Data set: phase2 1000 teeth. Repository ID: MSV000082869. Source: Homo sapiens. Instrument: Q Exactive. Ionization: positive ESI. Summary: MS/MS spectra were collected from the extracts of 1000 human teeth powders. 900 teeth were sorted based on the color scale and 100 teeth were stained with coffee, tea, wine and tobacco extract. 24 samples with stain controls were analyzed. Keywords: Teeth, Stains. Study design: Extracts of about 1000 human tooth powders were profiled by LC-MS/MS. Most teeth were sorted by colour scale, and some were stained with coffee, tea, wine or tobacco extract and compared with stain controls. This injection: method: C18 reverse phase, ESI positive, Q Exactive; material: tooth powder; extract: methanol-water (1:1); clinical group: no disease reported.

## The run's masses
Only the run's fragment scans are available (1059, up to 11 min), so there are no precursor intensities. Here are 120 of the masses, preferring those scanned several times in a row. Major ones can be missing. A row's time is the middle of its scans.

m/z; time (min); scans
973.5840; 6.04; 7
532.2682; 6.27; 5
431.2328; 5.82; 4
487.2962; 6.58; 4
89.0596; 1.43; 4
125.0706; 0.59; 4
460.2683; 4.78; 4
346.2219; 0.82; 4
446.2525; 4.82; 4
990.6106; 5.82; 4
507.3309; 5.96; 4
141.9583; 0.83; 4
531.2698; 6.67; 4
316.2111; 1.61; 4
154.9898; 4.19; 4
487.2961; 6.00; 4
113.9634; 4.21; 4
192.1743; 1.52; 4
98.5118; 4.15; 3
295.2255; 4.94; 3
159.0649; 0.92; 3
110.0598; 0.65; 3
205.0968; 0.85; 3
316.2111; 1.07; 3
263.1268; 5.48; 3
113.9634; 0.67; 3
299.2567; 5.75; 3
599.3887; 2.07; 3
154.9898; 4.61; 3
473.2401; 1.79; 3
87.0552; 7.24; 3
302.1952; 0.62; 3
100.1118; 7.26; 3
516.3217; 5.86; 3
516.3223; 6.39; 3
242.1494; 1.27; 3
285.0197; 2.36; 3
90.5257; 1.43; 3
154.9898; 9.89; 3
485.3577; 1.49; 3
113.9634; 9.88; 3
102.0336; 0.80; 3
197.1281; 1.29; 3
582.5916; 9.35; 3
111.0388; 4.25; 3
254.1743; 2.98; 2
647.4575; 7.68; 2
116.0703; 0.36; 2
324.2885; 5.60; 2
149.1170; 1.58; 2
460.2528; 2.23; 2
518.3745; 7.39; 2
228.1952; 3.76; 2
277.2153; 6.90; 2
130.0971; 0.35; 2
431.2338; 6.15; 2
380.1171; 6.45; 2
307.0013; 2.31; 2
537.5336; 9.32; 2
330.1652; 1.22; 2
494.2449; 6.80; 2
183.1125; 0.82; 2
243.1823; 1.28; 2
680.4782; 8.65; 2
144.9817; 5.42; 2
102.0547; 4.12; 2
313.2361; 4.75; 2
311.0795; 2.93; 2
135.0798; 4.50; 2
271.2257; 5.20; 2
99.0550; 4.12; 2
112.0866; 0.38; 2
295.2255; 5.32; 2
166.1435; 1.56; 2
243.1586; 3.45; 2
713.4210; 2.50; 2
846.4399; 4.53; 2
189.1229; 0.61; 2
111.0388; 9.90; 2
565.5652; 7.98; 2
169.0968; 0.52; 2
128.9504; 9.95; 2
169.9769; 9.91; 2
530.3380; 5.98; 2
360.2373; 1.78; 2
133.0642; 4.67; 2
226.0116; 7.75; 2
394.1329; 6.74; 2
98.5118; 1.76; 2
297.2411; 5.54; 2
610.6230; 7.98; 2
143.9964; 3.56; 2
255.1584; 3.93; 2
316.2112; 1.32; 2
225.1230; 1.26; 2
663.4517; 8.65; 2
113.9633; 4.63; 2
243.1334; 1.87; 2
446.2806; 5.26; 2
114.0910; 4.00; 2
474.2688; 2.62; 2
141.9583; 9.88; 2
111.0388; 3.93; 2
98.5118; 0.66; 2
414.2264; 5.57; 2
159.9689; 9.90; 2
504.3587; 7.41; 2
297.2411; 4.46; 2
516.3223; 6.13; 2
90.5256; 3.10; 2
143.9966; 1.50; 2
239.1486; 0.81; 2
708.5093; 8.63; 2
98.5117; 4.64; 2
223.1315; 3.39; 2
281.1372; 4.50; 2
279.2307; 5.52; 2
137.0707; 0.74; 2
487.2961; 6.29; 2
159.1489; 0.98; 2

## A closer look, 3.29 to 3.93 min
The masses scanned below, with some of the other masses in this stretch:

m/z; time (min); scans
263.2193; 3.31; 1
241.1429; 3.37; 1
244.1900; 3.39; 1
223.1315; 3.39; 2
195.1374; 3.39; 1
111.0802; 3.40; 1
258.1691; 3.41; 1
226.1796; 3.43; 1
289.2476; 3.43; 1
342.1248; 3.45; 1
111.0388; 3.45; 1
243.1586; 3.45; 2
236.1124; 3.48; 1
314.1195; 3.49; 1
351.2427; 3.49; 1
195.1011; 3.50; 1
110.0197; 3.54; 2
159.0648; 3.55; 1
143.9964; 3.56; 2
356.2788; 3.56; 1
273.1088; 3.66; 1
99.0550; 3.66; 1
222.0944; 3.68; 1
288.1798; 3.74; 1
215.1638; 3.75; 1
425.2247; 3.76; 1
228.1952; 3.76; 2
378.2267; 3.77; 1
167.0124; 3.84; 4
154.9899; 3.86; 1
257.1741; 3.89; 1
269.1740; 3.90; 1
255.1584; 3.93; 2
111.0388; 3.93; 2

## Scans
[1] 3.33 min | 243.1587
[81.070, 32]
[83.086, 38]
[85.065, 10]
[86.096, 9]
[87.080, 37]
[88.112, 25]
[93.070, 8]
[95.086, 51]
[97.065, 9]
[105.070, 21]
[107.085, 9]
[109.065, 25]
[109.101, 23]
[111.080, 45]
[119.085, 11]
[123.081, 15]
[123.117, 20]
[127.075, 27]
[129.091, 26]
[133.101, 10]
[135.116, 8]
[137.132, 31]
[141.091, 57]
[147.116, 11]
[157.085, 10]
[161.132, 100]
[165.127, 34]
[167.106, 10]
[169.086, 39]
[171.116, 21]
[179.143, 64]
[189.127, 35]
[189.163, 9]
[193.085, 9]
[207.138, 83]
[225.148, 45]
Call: Likely formula C13H22O4 ([M+H]+, ion C13H23O4+). (p = 0.85).
Peak assignments:
81.070 C6H9+
83.086 C6H11+
85.065 C5H9O+
87.080 C5H11O+
93.070 C7H9+
95.086 C7H11+
97.065 C6H9O+
105.070 C8H9+
107.085 C8H11+
109.065 C7H9O+
109.101 C8H13+
111.080 C7H11O+
119.085 C9H11+
123.081 C8H11O+
123.117 C9H15+
127.075 C7H11O2+
129.091 C7H13O2+
133.101 C10H13+
135.116 C10H15+
137.132 C10H17+
141.091 C8H13O2+
147.116 C11H15+
157.085 C8H13O3+
161.132 C12H17+
165.127 C11H17O+
167.106 C10H15O2+
169.086 C9H13O3+
171.116 C13H15+
179.143 C12H19O+
189.127 C13H17O+
207.138 C13H19O2+
225.148 C13H21O3+

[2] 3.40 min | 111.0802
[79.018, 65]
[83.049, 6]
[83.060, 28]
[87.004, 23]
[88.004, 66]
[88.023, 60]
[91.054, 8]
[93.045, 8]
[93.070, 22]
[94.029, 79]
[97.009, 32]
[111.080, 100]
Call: Ion formula C7H11O+; adduct and structure open. Possibly formed in the source. Much of the strong signal is not assigned to this ion.

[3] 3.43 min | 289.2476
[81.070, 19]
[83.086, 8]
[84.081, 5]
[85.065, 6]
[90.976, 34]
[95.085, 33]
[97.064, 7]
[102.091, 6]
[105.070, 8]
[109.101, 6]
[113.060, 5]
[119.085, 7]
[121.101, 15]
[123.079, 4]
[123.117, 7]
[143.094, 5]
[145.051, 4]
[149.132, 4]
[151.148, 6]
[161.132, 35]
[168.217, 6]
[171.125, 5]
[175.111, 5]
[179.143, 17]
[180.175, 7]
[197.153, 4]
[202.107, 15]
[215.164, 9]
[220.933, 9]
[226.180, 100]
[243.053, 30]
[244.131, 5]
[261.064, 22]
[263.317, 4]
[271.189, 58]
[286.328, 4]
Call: By mass alone: 102.091 C5H12NO+, 85.065 C5H9O+, 84.081 C5H10N+, 83.086 C6H11+, 81.070 C6H9+.

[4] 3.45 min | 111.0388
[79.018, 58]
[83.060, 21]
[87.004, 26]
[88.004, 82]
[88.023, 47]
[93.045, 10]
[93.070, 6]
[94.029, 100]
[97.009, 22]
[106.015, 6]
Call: No annotation.

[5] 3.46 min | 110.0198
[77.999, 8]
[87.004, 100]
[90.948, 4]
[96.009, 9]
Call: Reads as inorganic or metal-containing ion. (p = 0.92)

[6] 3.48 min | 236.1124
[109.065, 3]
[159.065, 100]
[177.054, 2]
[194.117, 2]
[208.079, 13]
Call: [M+NH4]+ of C9H14O6; best candidate, uncertain: triacetin, CC(=O)OCC(COC(C)=O)OC(C)=O. (p = 0.53).
Candidates for C9H14O6 [M+NH4]+, with the chance of each:
triacetin, CC(=O)OCC(COC(C)=O)OC(C)=O (0.53)
something else (0.47)
Peak assignments:
159.065 C7H11O4+

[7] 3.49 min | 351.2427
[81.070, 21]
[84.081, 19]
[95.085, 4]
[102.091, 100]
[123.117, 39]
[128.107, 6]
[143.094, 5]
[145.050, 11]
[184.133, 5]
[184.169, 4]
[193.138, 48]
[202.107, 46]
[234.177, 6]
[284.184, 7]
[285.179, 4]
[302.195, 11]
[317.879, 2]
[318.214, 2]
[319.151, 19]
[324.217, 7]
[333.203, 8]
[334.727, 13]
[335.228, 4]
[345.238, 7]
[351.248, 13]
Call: By mass alone: 123.117 C9H15+, 102.091 C5H12NO+, 84.081 C5H10N+, 81.070 C6H9+.

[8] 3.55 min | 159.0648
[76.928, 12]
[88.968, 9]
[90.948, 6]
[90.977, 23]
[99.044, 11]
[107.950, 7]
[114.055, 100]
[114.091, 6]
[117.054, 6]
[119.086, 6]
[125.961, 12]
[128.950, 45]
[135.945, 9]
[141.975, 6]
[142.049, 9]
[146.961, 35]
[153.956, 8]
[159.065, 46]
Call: Reads as inorganic or metal-containing ion. A better scan would help confirm this. (p = 0.78)

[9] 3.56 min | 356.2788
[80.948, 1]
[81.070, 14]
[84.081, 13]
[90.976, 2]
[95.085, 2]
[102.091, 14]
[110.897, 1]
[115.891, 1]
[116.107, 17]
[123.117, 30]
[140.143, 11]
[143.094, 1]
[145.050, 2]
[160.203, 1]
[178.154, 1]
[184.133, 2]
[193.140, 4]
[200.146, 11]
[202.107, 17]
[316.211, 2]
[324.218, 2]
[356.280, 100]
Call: Best ion formula, uncertain: C20H38NO4+. (p = 0.58).
Peak assignments:
81.070 C6H9+
84.081 C5H10N+
95.085 C7H11+
102.091 C5H12NO+
116.107 C6H14NO+
123.117 C9H15+
140.143 C9H18N+
145.050 C6H9O4+
184.133 C10H18NO2+
202.107 C9H16NO4+
356.280 C20H38NO4+ precursor

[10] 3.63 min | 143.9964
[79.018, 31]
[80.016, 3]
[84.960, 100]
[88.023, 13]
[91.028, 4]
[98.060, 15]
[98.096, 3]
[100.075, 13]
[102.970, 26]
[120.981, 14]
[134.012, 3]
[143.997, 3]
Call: Reads as calcium adduct ion (CaC3H6NO3+). (p = 0.58)

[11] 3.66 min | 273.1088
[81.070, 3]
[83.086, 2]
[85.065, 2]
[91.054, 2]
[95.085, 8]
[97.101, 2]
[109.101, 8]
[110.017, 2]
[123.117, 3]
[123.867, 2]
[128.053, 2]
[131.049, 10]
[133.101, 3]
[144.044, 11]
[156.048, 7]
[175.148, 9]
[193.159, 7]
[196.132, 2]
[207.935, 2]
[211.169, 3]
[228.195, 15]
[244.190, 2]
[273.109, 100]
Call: Best ion formula, uncertain: C14H18NaO4+. A better scan would help confirm this.

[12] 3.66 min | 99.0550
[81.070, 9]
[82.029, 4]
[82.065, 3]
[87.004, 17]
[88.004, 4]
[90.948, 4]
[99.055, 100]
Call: Likely formula C4H6N2O ([M+H]+, ion C4H7N2O+).

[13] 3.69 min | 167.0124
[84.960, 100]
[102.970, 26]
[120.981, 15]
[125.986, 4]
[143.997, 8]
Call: Reads as inorganic or metal-containing ion. (p = 0.80)

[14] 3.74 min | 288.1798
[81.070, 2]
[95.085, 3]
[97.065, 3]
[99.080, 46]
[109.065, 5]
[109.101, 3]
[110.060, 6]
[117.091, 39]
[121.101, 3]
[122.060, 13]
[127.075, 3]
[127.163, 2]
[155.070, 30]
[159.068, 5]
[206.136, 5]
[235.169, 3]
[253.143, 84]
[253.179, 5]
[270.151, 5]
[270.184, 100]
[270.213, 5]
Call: Likely formula C14H22O5 ([M+NH4]+, ion C14H26NO5+). (p = 0.93).
Peak assignments:
99.080 C6H11O+
109.065 C7H9O+
117.091 C6H13O2+
155.070 C8H11O3+
253.143 C14H21O4+

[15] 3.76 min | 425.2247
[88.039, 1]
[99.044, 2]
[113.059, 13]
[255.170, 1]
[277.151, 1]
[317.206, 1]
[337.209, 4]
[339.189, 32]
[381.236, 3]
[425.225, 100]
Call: Likely formula C19H34N2O7 ([M+Na]+, ion C19H34N2NaO7+). (p = 0.88). Class: Carboxylic acids and derivatives.
Candidates for C19H34N2O7 [M+Na]+, with the chance of each:
C=C(C)C(=O)OCCOC(=O)NCC(C)(C)CC(C)CCNC(=O)OCCO (0.11)
C=C(C)C(=O)OCCOC(=O)NCCC(C)CC(C)(C)CNC(=O)OCCO (0.09)
C=C(C)C(=O)OCCOC(=O)NCC(C)CC(C)(C)CCNC(=O)OCCO (in silico) (0.07)
C=C(C)C(=O)OCCOC(=O)NCCC(C)(C)CC(C)CNC(=O)OCCO (in silico) (0.06)
something else (0.67)
Peak assignments:
99.044 C5H7O2+
113.059 C6H9O2+
277.151 C13H22N2NaO3+
337.209 C16H30N2NaO4+
339.189 C15H28N2NaO5+
381.236 C18H34N2NaO5+
425.225 C19H34N2NaO7+ precursor

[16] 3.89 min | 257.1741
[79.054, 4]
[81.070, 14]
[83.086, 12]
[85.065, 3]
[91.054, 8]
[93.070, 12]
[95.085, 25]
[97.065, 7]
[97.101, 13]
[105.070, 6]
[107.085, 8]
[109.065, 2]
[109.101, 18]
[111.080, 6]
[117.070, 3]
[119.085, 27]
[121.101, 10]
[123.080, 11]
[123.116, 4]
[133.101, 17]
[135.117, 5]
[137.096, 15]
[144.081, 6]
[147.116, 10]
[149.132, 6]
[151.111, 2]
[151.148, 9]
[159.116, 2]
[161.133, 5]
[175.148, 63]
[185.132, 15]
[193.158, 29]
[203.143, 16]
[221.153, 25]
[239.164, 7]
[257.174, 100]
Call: A weak lead: FA 14:2;O2, C14H24O4, [M+H]+. (p = 0.66).
Peak assignments:
79.054 C6H7+
81.070 C6H9+
83.086 C6H11+
85.065 C5H9O+
91.054 C7H7+
93.070 C7H9+
95.085 C7H11+
97.065 C6H9O+
97.101 C7H13+
105.070 C8H9+
107.085 C8H11+
109.101 C8H13+
111.080 C7H11O+
119.085 C9H11+
121.101 C9H13+
123.080 C8H11O+
123.116 C9H15+
133.101 C10H13+
135.117 C10H15+
137.096 C9H13O+
147.116 C11H15+
149.132 C11H17+
151.148 C11H19+
161.133 C12H17+
175.148 C13H19+
185.132 C14H17+
193.158 C13H21O+
203.143 C14H19O+
221.153 C14H21O2+
239.164 C14H23O3+
257.174 C14H25O4+ precursor

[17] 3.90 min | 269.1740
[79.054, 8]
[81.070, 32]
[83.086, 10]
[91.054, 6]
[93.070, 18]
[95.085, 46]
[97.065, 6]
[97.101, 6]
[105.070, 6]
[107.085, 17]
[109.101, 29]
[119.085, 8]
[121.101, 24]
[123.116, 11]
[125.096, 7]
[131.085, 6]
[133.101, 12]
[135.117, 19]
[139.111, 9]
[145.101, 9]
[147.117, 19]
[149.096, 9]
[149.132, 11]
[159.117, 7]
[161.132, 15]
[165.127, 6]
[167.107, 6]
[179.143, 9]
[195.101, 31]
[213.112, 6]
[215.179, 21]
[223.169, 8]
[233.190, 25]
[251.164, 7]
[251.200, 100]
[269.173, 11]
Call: Ion formula C15H25O4+; adduct and structure open. (p = 0.99).
Peak assignments:
79.054 C6H7+
81.070 C6H9+
83.086 C6H11+
91.054 C7H7+
93.070 C7H9+
95.085 C7H11+
97.065 C6H9O+
97.101 C7H13+
105.070 C8H9+
107.085 C8H11+
109.101 C8H13+
119.085 C9H11+
121.101 C9H13+
123.116 C9H15+
125.096 C8H13O+
131.085 C10H11+
133.101 C10H13+
135.117 C10H15+
139.111 C9H15O+
145.101 C11H13+
147.117 C11H15+
149.096 C10H13O+
149.132 C11H17+
159.117 C12H15+
161.132 C12H17+
165.127 C11H17O+
167.107 C10H15O2+
179.143 C12H19O+
195.101 C11H15O3+
213.112 C11H17O4+
223.169 C14H23O2+
251.164 C15H23O3+
269.173 C15H25O4+ precursor

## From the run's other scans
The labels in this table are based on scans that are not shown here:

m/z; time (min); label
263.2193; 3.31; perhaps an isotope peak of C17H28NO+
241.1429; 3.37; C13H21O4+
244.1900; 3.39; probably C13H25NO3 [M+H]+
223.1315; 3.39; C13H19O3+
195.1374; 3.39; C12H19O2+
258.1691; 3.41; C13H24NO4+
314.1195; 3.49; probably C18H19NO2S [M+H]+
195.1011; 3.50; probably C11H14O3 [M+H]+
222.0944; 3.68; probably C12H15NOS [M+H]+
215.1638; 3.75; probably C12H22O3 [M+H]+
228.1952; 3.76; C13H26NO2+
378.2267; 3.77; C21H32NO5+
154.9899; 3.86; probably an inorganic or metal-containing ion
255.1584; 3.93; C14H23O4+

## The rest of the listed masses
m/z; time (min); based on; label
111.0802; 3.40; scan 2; probably C7H11O+ (the spectrum may be mixed)
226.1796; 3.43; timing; probably [M+H-H2O]+ of the molecule that gives 244.1900 (C13H25NO3)
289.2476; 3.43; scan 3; not assigned
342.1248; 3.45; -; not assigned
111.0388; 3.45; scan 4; not assigned
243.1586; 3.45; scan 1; probably C13H22O4 [M+H]+
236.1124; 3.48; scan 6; tentatively triacetin, C9H14O6 [M+NH4]+
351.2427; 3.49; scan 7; not assigned
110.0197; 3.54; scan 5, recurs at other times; probably an inorganic or metal-containing ion (perhaps background, or a peak's tail)
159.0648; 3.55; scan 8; probably an inorganic or metal-containing ion
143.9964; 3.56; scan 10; probably a calcium adduct ion
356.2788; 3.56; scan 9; tentatively C20H38NO4+
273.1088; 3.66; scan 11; tentatively C14H18NaO4+
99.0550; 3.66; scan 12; probably C4H6N2O [M+H]+
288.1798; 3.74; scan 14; probably C14H22O5 [M+NH4]+
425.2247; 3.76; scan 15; probably C19H34N2O7 [M+Na]+
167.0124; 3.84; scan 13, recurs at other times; probably an inorganic or metal-containing ion (perhaps background, or a peak's tail)
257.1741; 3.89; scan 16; tentatively FA 14:2;O2, C14H24O4 [M+H]+
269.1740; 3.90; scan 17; C15H25O4+
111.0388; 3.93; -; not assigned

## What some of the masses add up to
- At 3.39 min, 2 masses probably come from one molecule, C13H25NO3: 244.1900 [M+H]+ and 226.1796 [M+H-H2O]+.